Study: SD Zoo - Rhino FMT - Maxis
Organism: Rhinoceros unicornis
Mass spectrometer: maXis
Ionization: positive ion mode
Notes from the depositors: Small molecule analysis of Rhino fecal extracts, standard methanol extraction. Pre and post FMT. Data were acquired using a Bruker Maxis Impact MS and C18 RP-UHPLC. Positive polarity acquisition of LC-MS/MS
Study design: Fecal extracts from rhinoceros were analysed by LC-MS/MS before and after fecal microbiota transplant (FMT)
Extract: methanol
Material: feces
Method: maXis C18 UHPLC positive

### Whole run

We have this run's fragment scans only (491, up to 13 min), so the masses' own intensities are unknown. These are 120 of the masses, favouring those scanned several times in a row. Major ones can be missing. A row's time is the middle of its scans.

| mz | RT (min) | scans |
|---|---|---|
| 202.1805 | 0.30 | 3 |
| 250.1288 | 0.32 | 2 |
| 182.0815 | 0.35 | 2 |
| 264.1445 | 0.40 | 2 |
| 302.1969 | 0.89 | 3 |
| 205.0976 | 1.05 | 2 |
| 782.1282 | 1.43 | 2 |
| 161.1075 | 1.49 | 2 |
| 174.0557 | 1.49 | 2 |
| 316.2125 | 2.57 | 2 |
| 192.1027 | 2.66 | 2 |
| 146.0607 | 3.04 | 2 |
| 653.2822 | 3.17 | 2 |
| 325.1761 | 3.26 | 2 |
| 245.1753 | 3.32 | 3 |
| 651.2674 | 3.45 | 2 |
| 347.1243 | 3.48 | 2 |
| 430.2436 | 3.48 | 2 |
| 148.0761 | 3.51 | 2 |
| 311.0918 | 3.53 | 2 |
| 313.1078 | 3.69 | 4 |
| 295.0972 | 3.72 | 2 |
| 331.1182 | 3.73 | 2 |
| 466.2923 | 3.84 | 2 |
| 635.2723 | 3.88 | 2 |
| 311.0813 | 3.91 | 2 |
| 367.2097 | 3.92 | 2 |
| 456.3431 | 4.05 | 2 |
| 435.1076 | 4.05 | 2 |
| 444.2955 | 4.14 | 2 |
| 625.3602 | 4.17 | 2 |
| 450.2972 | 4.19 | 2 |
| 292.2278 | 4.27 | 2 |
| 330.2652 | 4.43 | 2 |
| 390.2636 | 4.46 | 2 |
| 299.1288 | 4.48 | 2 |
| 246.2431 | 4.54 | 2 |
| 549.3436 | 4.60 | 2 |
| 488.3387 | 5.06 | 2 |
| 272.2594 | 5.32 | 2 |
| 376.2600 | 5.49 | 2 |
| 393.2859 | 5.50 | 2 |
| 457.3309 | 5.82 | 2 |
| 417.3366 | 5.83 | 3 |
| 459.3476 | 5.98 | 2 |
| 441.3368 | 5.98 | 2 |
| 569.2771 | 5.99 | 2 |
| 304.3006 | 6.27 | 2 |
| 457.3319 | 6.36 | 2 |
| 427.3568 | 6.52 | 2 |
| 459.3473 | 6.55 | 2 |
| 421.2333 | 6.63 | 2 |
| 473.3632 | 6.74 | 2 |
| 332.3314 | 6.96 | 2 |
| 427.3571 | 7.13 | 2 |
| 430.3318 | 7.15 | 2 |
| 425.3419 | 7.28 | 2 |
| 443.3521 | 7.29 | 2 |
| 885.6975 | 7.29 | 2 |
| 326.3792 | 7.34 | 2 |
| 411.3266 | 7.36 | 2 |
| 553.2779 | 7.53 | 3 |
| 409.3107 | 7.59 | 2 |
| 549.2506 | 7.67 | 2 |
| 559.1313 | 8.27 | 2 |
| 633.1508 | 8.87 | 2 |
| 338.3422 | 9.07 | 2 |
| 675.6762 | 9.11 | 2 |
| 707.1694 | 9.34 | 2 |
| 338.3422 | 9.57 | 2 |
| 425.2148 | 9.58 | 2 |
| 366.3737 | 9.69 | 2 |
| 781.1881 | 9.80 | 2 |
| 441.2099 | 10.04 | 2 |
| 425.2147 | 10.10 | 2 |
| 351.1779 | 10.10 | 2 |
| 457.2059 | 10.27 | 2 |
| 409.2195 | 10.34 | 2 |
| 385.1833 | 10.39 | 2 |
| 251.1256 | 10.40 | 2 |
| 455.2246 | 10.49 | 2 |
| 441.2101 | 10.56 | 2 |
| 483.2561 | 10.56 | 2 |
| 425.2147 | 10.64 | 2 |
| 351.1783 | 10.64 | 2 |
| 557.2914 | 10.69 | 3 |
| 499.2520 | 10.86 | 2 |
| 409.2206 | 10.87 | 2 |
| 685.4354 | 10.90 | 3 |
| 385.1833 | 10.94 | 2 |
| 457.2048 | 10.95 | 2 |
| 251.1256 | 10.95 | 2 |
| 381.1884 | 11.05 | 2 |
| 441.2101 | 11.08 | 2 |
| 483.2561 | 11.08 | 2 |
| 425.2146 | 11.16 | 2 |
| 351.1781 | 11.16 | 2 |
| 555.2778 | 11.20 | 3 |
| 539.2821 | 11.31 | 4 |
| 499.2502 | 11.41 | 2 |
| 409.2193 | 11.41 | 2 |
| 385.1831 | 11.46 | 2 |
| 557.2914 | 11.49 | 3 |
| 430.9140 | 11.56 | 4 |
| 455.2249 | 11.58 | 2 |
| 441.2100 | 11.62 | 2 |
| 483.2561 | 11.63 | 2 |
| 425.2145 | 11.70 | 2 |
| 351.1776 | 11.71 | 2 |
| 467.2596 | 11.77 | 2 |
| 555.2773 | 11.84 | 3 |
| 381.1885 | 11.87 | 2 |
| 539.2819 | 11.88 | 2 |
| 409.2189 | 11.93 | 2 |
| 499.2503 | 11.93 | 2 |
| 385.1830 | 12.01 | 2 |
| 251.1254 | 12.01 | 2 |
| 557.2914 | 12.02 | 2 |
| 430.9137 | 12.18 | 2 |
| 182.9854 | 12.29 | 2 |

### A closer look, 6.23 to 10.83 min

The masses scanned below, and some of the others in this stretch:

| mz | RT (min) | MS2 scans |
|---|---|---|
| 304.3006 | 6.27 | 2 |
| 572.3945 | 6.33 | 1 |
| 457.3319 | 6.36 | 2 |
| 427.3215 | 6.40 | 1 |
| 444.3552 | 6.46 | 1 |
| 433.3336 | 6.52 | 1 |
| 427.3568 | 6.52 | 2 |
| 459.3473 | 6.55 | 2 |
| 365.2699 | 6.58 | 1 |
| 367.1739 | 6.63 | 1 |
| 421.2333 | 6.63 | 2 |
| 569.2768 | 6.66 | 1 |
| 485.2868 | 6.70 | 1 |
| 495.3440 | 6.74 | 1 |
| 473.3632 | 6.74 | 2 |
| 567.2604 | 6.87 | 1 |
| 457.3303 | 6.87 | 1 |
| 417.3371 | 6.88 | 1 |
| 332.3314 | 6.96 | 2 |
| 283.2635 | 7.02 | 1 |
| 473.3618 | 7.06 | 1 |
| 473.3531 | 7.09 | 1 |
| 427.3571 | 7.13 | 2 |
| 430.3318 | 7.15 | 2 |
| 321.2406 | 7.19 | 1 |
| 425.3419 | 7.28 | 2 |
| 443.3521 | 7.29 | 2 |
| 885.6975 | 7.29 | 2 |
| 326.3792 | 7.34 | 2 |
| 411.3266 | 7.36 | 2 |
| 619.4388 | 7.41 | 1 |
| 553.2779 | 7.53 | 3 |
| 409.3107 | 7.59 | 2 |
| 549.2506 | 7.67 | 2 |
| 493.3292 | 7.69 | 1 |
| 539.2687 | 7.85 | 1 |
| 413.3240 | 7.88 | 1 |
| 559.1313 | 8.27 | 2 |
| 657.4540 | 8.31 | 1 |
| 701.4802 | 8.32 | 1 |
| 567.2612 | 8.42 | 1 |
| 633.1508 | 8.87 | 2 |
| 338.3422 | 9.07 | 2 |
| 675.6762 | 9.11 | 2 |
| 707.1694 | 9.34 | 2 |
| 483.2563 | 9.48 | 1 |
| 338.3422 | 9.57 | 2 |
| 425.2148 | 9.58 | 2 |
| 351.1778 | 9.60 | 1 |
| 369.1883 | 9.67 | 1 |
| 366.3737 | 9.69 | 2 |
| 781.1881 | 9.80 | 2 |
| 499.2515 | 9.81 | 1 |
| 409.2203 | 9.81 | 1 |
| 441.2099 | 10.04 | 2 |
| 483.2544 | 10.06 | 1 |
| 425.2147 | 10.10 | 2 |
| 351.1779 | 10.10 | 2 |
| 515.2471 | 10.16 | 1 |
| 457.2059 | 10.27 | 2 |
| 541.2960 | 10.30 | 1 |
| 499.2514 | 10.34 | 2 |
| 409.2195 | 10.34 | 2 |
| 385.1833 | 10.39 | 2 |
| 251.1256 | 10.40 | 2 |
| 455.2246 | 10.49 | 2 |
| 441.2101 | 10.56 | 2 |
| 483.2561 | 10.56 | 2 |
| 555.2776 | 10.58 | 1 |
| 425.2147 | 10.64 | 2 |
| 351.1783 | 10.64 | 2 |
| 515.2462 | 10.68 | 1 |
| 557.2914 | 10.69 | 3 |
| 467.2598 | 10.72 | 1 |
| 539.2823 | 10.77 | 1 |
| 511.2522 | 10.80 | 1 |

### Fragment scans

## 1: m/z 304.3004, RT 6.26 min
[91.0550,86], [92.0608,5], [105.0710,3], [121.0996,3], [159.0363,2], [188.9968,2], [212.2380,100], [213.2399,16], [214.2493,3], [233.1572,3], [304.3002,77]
[M]+ of C21H38N: Benzododecinium, CCCCCCCCCCCC[N+](C)(C)Cc1ccccc1, or an isomer much like it. (p = 0.96). Class: Benzene and substituted derivatives.
Peak formulas, by exact mass: m/z 304.3002 C21H38N+ precursor; m/z 212.2380 C14H30N+; m/z 91.0550 C7H7+

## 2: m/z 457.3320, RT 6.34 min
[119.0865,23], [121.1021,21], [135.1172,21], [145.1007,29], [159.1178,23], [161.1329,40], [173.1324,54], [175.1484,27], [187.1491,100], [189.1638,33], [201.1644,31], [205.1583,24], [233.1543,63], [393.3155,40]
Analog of Maslinic acid (CC1(C)CCC2(C(=O)O)CCC3(C)C(=CCC4C5(C)CC(O)C(O)C(C)(C)C5CCC43C)C2C1); mass difference -16.0313, -CH4. 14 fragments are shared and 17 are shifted. So [M+H]+ of C29H44O4. The scaffold is a hypothesis.
Peak formulas, by exact mass: m/z 393.3155 C28H41O+; m/z 233.1543 C15H21O2+; m/z 205.1583 C14H21O+; m/z 201.1644 C15H21+; m/z 189.1638 C14H21+; m/z 187.1491 C14H19+; m/z 175.1484 C13H19+; m/z 173.1324 C13H17+; m/z 161.1329 C12H17+; m/z 159.1178 C12H15+; m/z 145.1007 C11H13+; m/z 135.1172 C10H15+; m/z 121.1021 C9H13+; m/z 119.0865 C9H11+

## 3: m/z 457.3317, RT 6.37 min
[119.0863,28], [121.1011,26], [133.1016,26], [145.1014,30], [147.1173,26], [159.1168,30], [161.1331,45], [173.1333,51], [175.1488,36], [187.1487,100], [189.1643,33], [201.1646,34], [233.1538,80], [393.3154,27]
Level 3: related to the [M+H]+ ion of Platanic acid, CC(=O)C1CCC2(C(=O)O)CCC3(C)C(CCC4C5(C)CCC(O)C(C)(C)C5CCC43C)C12, with -H2 (-2.0157 Da). 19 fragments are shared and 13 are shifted. Likely C29H44O4, observed as [M+H]+. The scaffold is a hypothesis.
Peak formulas, by exact mass: m/z 393.3154 C28H41O+; m/z 233.1538 C15H21O2+; m/z 201.1646 C15H21+; m/z 189.1643 C14H21+; m/z 187.1487 C14H19+; m/z 175.1488 C13H19+; m/z 173.1333 C13H17+; m/z 161.1331 C12H17+; m/z 159.1168 C12H15+; m/z 147.1173 C11H15+; m/z 145.1014 C11H13+; m/z 133.1016 C10H13+; m/z 121.1011 C9H13+; m/z 119.0863 C9H11+

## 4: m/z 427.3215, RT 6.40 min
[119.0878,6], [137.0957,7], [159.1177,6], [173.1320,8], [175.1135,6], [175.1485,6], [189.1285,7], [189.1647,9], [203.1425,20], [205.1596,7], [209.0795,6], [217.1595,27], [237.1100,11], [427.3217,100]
Composition C28H43O3+; not identified further. (p = 0.95).
Peak formulas, by exact mass: m/z 427.3217 C28H43O3+ precursor; m/z 217.1595 C15H21O+; m/z 205.1596 C14H21O+; m/z 203.1425 C14H19O+; m/z 189.1647 C14H21+; m/z 189.1285 C13H17O+; m/z 175.1485 C13H19+; m/z 175.1135 C12H15O+; m/z 173.1320 C13H17+; m/z 159.1177 C12H15+; m/z 137.0957 C9H13O+

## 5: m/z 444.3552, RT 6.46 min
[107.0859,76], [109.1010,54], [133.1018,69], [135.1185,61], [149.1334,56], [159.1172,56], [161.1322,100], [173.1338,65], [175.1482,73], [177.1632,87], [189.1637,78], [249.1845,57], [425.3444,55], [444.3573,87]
By mass alone: 173.1338 C13H17+, 159.1172 C12H15+, 149.1334 C11H17+, 133.1018 C10H13+, 109.1010 C8H13+, 107.0859 C8H11+.

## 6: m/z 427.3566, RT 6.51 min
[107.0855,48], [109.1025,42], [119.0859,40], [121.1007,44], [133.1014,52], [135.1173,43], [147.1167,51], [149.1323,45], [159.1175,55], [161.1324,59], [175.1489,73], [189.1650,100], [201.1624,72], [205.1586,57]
Composition C29H47O2+; not identified further. (p = 1.00).
Peak formulas, by exact mass: m/z 205.1586 C14H21O+; m/z 189.1650 C14H21+; m/z 175.1489 C13H19+; m/z 161.1324 C12H17+; m/z 159.1175 C12H15+; m/z 149.1323 C11H17+; m/z 147.1167 C11H15+; m/z 135.1173 C10H15+; m/z 133.1014 C10H13+; m/z 121.1007 C9H13+; m/z 119.0859 C9H11+; m/z 109.1025 C8H13+; m/z 107.0855 C8H11+

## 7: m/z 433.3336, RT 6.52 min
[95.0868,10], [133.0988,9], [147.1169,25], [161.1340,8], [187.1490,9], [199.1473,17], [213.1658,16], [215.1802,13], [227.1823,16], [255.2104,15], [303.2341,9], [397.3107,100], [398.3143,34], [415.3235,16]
Likely trihydroxycholestanoic acid, CC(CCCC(C)C1CCC2C3C(O)CC4CC(O)CCC4(C)C3CC(O)C12C)C(=O)O or a close isomer (C27H46O5, [M+H-H2O]+). (p = 0.82). Class: Steroids and steroid derivatives.
Peak formulas, by exact mass: m/z 415.3235 C27H43O3+; m/z 397.3107 C27H41O2+; m/z 303.2341 C20H31O2+; m/z 255.2104 C19H27+; m/z 215.1802 C16H23+; m/z 213.1658 C16H21+; m/z 187.1490 C14H19+; m/z 161.1340 C12H17+; m/z 147.1169 C11H15+; m/z 95.0868 C7H11+
Candidates, with the chance of each: trihydroxycholestanoic acid, CC(CCCC(C)C1CCC2C3C(O)CC4CC(O)CCC4(C)C3CC(O)C12C)C(=O)O as [M+H-H2O]+ 0.13; 3beta,7alpha-Dihydroxy-5-cholestenoate, CC(CCCC(C)C1CCC2C3C(O)C=C4CC(O)CCC4(C)C3CCC12C)C(=O)O as [M+H]+ 0.04; 3beta,4beta-dihydroxycholest-5-en-26-oate, CC(CCCC(C)C1CCC2C3CC=C4C(O)C(O)CCC4(C)C3CCC12C)C(=O)O as [M+H]+ 0.04; something else 0.79

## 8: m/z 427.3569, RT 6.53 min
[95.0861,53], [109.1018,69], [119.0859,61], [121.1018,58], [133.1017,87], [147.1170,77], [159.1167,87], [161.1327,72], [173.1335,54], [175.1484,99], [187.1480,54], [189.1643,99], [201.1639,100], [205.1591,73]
Composition C29H47O2+; not identified further. (p = 1.00).
Peak formulas, by exact mass: m/z 205.1591 C14H21O+; m/z 201.1639 C15H21+; m/z 189.1643 C14H21+; m/z 187.1480 C14H19+; m/z 175.1484 C13H19+; m/z 173.1335 C13H17+; m/z 161.1327 C12H17+; m/z 159.1167 C12H15+; m/z 147.1170 C11H15+; m/z 133.1017 C10H13+; m/z 121.1018 C9H13+; m/z 119.0859 C9H11+; m/z 109.1018 C8H13+; m/z 95.0861 C7H11+

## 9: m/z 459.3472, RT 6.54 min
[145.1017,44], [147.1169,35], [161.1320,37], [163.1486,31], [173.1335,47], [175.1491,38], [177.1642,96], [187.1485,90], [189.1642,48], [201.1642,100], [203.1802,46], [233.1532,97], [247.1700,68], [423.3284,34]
C29H47O4+; most likely C29H46O4 as [M+H]+. No structure assigned. (p = 0.99). Class: Prenol lipids.
Peak formulas, by exact mass: m/z 423.3284 C29H43O2+; m/z 247.1700 C16H23O2+; m/z 233.1532 C15H21O2+; m/z 203.1802 C15H23+; m/z 201.1642 C15H21+; m/z 189.1642 C14H21+; m/z 187.1485 C14H19+; m/z 177.1642 C13H21+; m/z 175.1491 C13H19+; m/z 173.1335 C13H17+; m/z 163.1486 C12H19+; m/z 147.1169 C11H15+; m/z 145.1017 C11H13+

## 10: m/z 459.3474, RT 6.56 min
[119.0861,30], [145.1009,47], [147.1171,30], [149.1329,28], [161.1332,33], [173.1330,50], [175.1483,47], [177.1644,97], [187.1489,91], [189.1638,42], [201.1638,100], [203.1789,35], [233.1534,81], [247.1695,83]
C29H47O4+; most likely C29H46O4 as [M+H]+. No structure assigned. (p = 0.99). Class: Prenol lipids.
Peak formulas, by exact mass: m/z 247.1695 C16H23O2+; m/z 233.1534 C15H21O2+; m/z 203.1789 C15H23+; m/z 201.1638 C15H21+; m/z 189.1638 C14H21+; m/z 187.1489 C14H19+; m/z 177.1644 C13H21+; m/z 175.1483 C13H19+; m/z 173.1330 C13H17+; m/z 161.1332 C12H17+; m/z 149.1329 C11H17+; m/z 147.1171 C11H15+; m/z 145.1009 C11H13+; m/z 119.0861 C9H11+

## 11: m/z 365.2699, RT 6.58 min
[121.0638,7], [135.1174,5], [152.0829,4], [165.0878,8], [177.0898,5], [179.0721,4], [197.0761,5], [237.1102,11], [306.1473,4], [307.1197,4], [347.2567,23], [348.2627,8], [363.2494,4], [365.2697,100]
Ion formula probably C22H37O4+. This scan alone may not settle the call.

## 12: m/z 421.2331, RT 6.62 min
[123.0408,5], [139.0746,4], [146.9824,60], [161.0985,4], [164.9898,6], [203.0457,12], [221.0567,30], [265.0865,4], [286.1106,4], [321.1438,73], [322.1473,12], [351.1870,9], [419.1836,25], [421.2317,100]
C18H39NaO7P+; most likely C18H39O7P as [M+Na]+. No structure assigned. (p = 0.95). Class: Organic phosphoric acids and derivatives.
Peak formulas, by exact mass: m/z 421.2317 C18H39NaO7P+ precursor; m/z 321.1438 C12H27NaO6P+; m/z 203.0457 C6H13NaO4P+; m/z 146.9824 C2H5NaO4P+
Candidates for C18H39O7P [M+Na]+, with the chance of each: Tri(butoxyethyl)phosphate, CCCCOCCOP(=O)(OCCOCCCC)OCCOCCCC 0.16; something else 0.84

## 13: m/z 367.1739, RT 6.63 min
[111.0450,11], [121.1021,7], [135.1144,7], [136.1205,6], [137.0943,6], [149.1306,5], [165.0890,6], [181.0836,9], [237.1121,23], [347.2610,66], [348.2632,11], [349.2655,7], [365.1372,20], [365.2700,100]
By mass alone: 121.1021 C9H13+, 111.0450 C6H7O2+.

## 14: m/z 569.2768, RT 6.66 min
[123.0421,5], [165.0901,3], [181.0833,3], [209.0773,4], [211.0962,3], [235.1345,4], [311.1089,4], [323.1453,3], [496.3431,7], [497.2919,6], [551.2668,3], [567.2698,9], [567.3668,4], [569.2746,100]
Mass differences fit H2O to 551.2668.

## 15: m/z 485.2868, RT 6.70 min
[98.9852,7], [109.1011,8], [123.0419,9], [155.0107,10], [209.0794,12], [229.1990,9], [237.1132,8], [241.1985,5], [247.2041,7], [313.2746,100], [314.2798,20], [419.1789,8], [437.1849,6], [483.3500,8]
Likely the lipid LPG 16:0 (C22H45O9P, [M+H]+). (p = 0.74).
Peak formulas, by exact mass: m/z 313.2746 C19H37O3+; m/z 155.0107 C3H8O5P+; m/z 109.1011 C8H13+; m/z 98.9852 H4O4P+

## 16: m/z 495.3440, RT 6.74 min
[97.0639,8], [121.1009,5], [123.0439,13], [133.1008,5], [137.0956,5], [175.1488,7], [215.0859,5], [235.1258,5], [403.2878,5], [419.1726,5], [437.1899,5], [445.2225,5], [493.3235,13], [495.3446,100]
Ion formula probably C30H48NaO4+. This scan alone may not settle the call.

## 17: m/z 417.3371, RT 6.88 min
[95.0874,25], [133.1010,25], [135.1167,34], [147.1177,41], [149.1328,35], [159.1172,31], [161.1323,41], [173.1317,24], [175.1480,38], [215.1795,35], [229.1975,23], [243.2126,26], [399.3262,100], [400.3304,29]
Composition C27H45O3+; not identified further. (p = 1.00). Class: Steroids and steroid derivatives.
Peak formulas, by exact mass: m/z 399.3262 C27H43O2+; m/z 243.2126 C18H27+; m/z 215.1795 C16H23+; m/z 175.1480 C13H19+; m/z 161.1323 C12H17+; m/z 159.1172 C12H15+; m/z 149.1328 C11H17+; m/z 147.1177 C11H15+; m/z 135.1167 C10H15+; m/z 133.1010 C10H13+

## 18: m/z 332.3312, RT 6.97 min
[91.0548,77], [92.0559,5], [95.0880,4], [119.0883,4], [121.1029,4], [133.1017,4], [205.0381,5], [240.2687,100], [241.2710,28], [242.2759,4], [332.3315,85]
[M]+ of C23H42N: Benzyl-dimethyl-tetradecylammonium, CCCCCCCCCCCCCC[N+](C)(C)Cc1ccccc1, or an isomer much like it. (p = 0.96). Class: Benzene and substituted derivatives.
Peak formulas, by exact mass: m/z 332.3315 C23H42N+ precursor; m/z 240.2687 C16H34N+; m/z 133.1017 C10H13+; m/z 91.0548 C7H7+

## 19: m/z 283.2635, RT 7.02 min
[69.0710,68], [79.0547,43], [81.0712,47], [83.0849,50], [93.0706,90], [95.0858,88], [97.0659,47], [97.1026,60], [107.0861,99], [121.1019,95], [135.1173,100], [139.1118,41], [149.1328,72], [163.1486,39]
C18H35O2+; most likely C18H34O2 as [M+H]+. No structure assigned. (p = 0.86). Class: Fatty Acyls.
Peak formulas, by exact mass: m/z 149.1328 C11H17+; m/z 139.1118 C9H15O+; m/z 135.1173 C10H15+; m/z 121.1019 C9H13+; m/z 107.0861 C8H11+; m/z 97.0659 C6H9O+; m/z 95.0858 C7H11+; m/z 93.0706 C7H9+; m/z 83.0849 C6H11+; m/z 81.0712 C6H9+; m/z 79.0547 C6H7+; m/z 69.0710 C5H9+

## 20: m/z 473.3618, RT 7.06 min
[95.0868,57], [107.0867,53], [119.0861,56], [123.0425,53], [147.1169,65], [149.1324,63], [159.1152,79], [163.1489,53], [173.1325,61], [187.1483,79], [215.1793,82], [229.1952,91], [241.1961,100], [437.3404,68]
C30H49O4+; most likely C30H48O4 as [M+H]+. No structure assigned. (p = 0.71).
Peak formulas, by exact mass: m/z 437.3404 C30H45O2+; m/z 241.1961 C18H25+; m/z 229.1952 C17H25+; m/z 215.1793 C16H23+; m/z 187.1483 C14H19+; m/z 173.1325 C13H17+; m/z 163.1489 C12H19+; m/z 149.1324 C11H17+; m/z 147.1169 C11H15+; m/z 119.0861 C9H11+; m/z 107.0867 C8H11+; m/z 95.0868 C7H11+

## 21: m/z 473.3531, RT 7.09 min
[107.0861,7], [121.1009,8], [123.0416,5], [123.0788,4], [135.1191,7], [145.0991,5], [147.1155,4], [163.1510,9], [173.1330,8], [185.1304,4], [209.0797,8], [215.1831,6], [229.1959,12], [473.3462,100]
By mass alone: 173.1330 C13H17+, 121.1009 C9H13+, 107.0861 C8H11+.

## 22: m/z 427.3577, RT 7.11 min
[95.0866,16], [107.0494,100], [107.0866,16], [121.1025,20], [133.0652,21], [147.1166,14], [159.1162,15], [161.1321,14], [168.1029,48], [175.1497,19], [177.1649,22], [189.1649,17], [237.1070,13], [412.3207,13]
Composition C29H47O2+; not identified further. (p = 0.92).
Peak formulas, by exact mass: m/z 189.1649 C14H21+; m/z 177.1649 C13H21+; m/z 175.1497 C13H19+; m/z 161.1321 C12H17+; m/z 147.1166 C11H15+; m/z 133.0652 C9H9O+; m/z 121.1025 C9H13+; m/z 107.0866 C8H11+; m/z 107.0494 C7H7O+; m/z 95.0866 C7H11+
Candidates for C29H46O2 [M+H]+, with the chance of each: C=C(C)C1CCC2(C=O)CCC3(C)C(CCC4C5(C)CCC(O)C(C)C5CCC43C)C12 0.06; CC1(C)CCC2(C=O)CCC3C(=CCC4C3(C)CCC3C(C)(C)C(O)CCC34C)C2C1 0.04; something else 0.90

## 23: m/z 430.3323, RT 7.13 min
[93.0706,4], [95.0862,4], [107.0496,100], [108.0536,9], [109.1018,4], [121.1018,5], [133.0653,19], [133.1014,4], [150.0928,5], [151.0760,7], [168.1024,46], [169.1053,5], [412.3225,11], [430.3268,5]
Composition C27H44NO3+; not identified further. (p = 1.00). Class: Benzene and substituted derivatives.
Peak formulas, by exact mass: m/z 412.3225 C27H42NO2+; m/z 168.1024 C9H14NO2+; m/z 151.0760 C9H11O2+; m/z 150.0928 C9H12NO+; m/z 133.1014 C10H13+; m/z 133.0653 C9H9O+; m/z 121.1018 C9H13+; m/z 107.0496 C7H7O+; m/z 95.0862 C7H11+

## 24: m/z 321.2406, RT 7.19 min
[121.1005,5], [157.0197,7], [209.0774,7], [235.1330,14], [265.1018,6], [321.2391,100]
Ion formula probably C18H34NaO3+. This scan alone may not settle the call.

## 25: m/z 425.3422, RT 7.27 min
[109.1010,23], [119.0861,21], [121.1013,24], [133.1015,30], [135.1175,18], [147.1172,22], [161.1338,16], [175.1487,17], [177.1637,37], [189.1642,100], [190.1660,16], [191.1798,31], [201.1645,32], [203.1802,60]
Composition C29H45O2+; not identified further. (p = 1.00). Class: Prenol lipids.
Peak formulas, by exact mass: m/z 203.1802 C15H23+; m/z 201.1645 C15H21+; m/z 191.1798 C14H23+; m/z 189.1642 C14H21+; m/z 177.1637 C13H21+; m/z 175.1487 C13H19+; m/z 161.1338 C12H17+; m/z 147.1172 C11H15+; m/z 135.1175 C10H15+; m/z 133.1015 C10H13+; m/z 121.1013 C9H13+; m/z 119.0861 C9H11+; m/z 109.1010 C8H13+

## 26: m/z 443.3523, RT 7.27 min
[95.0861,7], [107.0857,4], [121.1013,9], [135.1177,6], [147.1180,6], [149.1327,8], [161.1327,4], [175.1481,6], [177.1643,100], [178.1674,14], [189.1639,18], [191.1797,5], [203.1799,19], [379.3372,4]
C29H47O3+; most likely C29H46O3 as [M+H]+. No structure assigned. (p = 0.86). Class: Prenol lipids.
Peak formulas, by exact mass: m/z 379.3372 C28H43+; m/z 203.1799 C15H23+; m/z 191.1797 C14H23+; m/z 189.1639 C14H21+; m/z 177.1643 C13H21+; m/z 175.1481 C13H19+; m/z 161.1327 C12H17+; m/z 149.1327 C11H17+; m/z 147.1180 C11H15+; m/z 135.1177 C10H15+; m/z 121.1013 C9H13+; m/z 107.0857 C8H11+; m/z 95.0861 C7H11+

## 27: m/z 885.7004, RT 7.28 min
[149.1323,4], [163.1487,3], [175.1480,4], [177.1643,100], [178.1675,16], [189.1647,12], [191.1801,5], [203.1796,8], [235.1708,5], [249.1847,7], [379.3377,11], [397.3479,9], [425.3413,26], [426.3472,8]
Comes out with scan 26, and the two masses fit one molecule, C29H46O3, as [M+H]+ there and [2M+H]+ here. So this ion is probably C58H93O6+.
Peak formulas, by exact mass: m/z 425.3413 C29H45O2+; m/z 397.3479 C28H45O+; m/z 379.3377 C28H43+; m/z 249.1847 C16H25O2+; m/z 235.1708 C15H23O2+; m/z 203.1796 C15H23+; m/z 191.1801 C14H23+; m/z 189.1647 C14H21+; m/z 177.1643 C13H21+; m/z 175.1480 C13H19+

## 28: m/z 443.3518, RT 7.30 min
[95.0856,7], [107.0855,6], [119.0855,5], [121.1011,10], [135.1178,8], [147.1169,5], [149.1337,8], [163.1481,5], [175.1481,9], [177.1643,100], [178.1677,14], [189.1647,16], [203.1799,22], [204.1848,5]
C29H47O3+; most likely C29H46O3 as [M+H]+. No structure assigned. (p = 0.86). Class: Prenol lipids.
Peak formulas, by exact mass: m/z 203.1799 C15H23+; m/z 189.1647 C14H21+; m/z 177.1643 C13H21+; m/z 175.1481 C13H19+; m/z 163.1481 C12H19+; m/z 149.1337 C11H17+; m/z 147.1169 C11H15+; m/z 135.1178 C10H15+; m/z 121.1011 C9H13+; m/z 119.0855 C9H11+; m/z 107.0855 C8H11+; m/z 95.0856 C7H11+

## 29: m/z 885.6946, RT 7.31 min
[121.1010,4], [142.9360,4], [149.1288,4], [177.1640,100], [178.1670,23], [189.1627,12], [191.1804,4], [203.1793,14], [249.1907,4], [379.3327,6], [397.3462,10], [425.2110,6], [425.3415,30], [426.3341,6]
Appears at about the same time as scan 26, and together they fit one molecule, C29H46O3, as [M+H]+ there and [2M+H]+ here. So this ion is probably C58H93O6+.
Peak formulas, by exact mass: m/z 425.3415 C29H45O2+; m/z 425.2110 C29H29O3+; m/z 397.3462 C28H45O+; m/z 203.1793 C15H23+; m/z 191.1804 C14H23+; m/z 177.1640 C13H21+; m/z 121.1010 C9H13+

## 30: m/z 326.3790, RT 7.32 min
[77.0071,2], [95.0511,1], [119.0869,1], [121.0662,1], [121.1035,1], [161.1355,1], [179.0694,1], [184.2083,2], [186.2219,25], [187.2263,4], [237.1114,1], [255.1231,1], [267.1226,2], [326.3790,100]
Tentatively Didecyl-dimethylammonium, CCCCCCCCCC[N+](C)(C)CCCCCCCCCC or a related isomer (C22H48N, [M]+). (p = 0.67). Class: Organonitrogen compounds. This scan alone may not settle the call.
Peak formulas, by exact mass: m/z 326.3790 C22H48N+ precursor; m/z 186.2219 C12H28N+

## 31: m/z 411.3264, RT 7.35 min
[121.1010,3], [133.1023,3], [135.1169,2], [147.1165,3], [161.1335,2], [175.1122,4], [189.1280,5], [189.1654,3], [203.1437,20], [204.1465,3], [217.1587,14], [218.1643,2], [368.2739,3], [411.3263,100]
Composition C28H43O2+; not identified further. (p = 0.99).
Peak formulas, by exact mass: m/z 411.3263 C28H43O2+ precursor; m/z 368.2739 C25H36O2+•; m/z 217.1587 C15H21O+; m/z 203.1437 C14H19O+; m/z 189.1654 C14H21+; m/z 189.1280 C13H17O+; m/z 175.1122 C12H15O+; m/z 161.1335 C12H17+; m/z 147.1165 C11H15+; m/z 135.1169 C10H15+; m/z 133.1023 C10H13+; m/z 121.1010 C9H13+

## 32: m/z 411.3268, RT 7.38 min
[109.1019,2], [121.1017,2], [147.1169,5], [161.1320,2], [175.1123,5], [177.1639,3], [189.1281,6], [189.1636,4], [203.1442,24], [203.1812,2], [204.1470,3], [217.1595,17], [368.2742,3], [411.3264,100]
Composition C28H43O2+; not identified further. (p = 0.99).
Peak formulas, by exact mass: m/z 411.3264 C28H43O2+ precursor; m/z 368.2742 C25H36O2+•; m/z 217.1595 C15H21O+; m/z 203.1812 C15H23+; m/z 203.1442 C14H19O+; m/z 189.1636 C14H21+; m/z 189.1281 C13H17O+; m/z 177.1639 C13H21+; m/z 175.1123 C12H15O+; m/z 161.1320 C12H17+; m/z 147.1169 C11H15+; m/z 121.1017 C9H13+; m/z 109.1019 C8H13+

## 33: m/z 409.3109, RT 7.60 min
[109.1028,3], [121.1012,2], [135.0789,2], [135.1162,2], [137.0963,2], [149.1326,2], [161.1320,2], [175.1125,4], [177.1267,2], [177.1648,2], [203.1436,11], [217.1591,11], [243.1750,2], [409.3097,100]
C28H41O2+; most likely C28H40O2 as [M+H]+. No structure assigned. (p = 0.94).
Peak formulas, by exact mass: m/z 409.3097 C28H41O2+ precursor; m/z 243.1750 C17H23O+; m/z 217.1591 C15H21O+; m/z 203.1436 C14H19O+; m/z 177.1648 C13H21+; m/z 175.1125 C12H15O+; m/z 149.1326 C11H17+; m/z 137.0963 C9H13O+; m/z 121.1012 C9H13+
Candidates for C28H40O2 [M+H]+, with the chance of each: CC1CC(=O)CC2(C)C1CCC1(C)C2CC=C2C3=C(CCC(C)(C)C3=O)CCC21C 0.25; CC1(C)CC(=O)C2=C(C1)C1=CCC3C(C)(CCC4C(C)(C)C(=O)CCC43C)C1CC2 0.13; something else 0.62

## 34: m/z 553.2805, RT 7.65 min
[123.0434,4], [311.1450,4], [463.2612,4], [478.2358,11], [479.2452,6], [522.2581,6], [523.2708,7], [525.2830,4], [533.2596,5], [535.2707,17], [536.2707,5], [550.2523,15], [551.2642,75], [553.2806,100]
Ion formula probably C30H42NaO8+. This scan alone may not settle the call.

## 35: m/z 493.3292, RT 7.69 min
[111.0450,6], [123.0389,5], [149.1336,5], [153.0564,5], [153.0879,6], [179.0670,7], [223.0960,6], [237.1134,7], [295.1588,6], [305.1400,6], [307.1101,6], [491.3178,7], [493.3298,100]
Ion formula probably C30H46NaO4+. This scan alone may not settle the call.

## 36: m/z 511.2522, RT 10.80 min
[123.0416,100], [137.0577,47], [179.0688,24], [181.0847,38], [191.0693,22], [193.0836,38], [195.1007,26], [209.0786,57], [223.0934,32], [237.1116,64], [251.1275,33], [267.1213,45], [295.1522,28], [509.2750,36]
Ion formula probably C22H35N6O8+. This spectrum alone may not be enough to confirm it. (p = 0.76).
Peak formulas, by exact mass: m/z 181.0847 C6H9N6O+; m/z 179.0688 C6H7N6O+
Candidates for C22H34N6O8 [M+H]+, with the chance of each: CC(NC(=O)C1CCCN1C(=O)CNC(=O)C1CC(O)CN1C(=O)C1CCCN1C(=O)CN)C(=O)O 0.52; something else 0.48

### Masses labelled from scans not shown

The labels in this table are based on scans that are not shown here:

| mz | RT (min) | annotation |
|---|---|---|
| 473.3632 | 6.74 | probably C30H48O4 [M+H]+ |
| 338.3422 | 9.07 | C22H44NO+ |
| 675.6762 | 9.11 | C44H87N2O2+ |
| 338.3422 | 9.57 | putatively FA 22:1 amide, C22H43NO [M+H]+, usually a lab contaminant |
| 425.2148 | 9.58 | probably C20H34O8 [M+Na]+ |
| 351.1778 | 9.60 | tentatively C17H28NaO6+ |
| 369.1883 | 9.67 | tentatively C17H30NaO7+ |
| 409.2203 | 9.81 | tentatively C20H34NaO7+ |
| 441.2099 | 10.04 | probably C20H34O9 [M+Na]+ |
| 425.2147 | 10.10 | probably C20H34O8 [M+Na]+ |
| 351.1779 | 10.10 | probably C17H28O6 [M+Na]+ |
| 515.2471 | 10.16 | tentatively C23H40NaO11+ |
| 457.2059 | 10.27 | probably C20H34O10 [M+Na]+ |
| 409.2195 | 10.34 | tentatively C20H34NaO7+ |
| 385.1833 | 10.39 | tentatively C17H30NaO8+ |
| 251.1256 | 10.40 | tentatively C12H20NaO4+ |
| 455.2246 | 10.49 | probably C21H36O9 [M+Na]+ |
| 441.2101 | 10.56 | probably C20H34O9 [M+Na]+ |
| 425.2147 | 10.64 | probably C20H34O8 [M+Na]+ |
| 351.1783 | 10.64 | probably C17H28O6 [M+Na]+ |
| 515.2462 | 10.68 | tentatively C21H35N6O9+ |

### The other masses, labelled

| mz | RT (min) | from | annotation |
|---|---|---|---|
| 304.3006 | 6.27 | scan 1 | Benzododecinium or an isomer, C21H38N [M]+, usually a lab contaminant |
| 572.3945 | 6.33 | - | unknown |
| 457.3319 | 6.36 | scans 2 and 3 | probably C29H44O4 [M+H]+ |
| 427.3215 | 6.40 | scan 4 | C28H43O3+ |
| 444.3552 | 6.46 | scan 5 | unknown |
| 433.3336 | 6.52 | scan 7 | likely trihydroxycholestanoic acid or an isomer, C27H46O5 [M+H-H2O]+ |
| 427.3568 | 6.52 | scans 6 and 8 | C29H47O2+ |
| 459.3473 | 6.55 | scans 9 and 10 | probably C29H46O4 [M+H]+ |
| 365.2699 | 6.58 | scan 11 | tentatively C22H37O4+ |
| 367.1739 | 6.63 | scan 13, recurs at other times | unknown (perhaps background, or a peak's tail) |
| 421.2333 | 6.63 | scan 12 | probably C18H39O7P [M+Na]+ |
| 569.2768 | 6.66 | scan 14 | unknown |
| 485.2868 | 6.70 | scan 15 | likely LPG 16:0, C22H45O9P [M+H]+ |
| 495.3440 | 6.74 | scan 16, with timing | probably [M+Na]+ of the molecule that gives 473.3632 (C30H48O4) |
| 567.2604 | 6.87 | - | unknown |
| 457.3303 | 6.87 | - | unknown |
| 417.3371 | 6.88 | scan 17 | C27H45O3+ |
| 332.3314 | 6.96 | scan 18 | Benzyl-dimethyl-tetradecylammonium or an isomer, C23H42N [M]+, usually a lab contaminant |
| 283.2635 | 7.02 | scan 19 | probably C18H34O2 [M+H]+ |
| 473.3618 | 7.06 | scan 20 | probably C30H48O4 [M+H]+ |
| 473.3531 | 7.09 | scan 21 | unknown |
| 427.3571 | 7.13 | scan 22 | C29H47O2+ |
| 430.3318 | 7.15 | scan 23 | C27H44NO3+ |
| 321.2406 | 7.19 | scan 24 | tentatively C18H34NaO3+ |
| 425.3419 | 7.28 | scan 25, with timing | probably [M+H-H2O]+ of the molecule that gives 443.3521 (C29H46O3) |
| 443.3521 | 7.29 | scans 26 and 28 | probably C29H46O3 [M+H]+ |
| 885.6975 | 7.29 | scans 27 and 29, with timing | probably [2M+H]+ of the molecule that gives 443.3521 (C29H46O3) |
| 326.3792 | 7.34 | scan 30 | tentatively Didecyl-dimethylammonium or an isomer, C22H48N [M]+, usually a lab contaminant |
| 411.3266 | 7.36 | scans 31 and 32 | C28H43O2+ |
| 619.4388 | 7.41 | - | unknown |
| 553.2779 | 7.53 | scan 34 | tentatively C30H42NaO8+ |
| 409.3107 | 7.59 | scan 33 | probably C28H40O2 [M+H]+ |
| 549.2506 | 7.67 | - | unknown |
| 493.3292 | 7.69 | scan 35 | tentatively C30H46NaO4+ |
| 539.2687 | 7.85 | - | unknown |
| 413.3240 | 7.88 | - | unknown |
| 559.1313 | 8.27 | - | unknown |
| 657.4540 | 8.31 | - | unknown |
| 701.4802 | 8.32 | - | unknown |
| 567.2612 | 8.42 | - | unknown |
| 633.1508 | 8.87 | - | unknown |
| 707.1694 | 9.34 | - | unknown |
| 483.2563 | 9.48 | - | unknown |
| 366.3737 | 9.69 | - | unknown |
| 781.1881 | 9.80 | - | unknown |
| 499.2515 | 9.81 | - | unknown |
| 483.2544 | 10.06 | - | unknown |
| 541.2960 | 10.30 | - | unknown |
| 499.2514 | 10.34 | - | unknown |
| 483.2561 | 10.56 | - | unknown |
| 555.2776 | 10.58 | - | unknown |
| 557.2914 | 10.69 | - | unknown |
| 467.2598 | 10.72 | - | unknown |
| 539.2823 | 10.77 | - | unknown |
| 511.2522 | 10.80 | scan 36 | tentatively C22H35N6O8+ |

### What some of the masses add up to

- At 6.74 min, 2 masses probably come from one molecule, C30H48O4: 473.3632 [M+H]+ and 495.3440 [M+Na]+.
- At 7.29 min, 3 masses probably come from one molecule, C29H46O3: 443.3521 [M+H]+, 425.3419 [M+H-H2O]+ and 885.6975 [2M+H]+.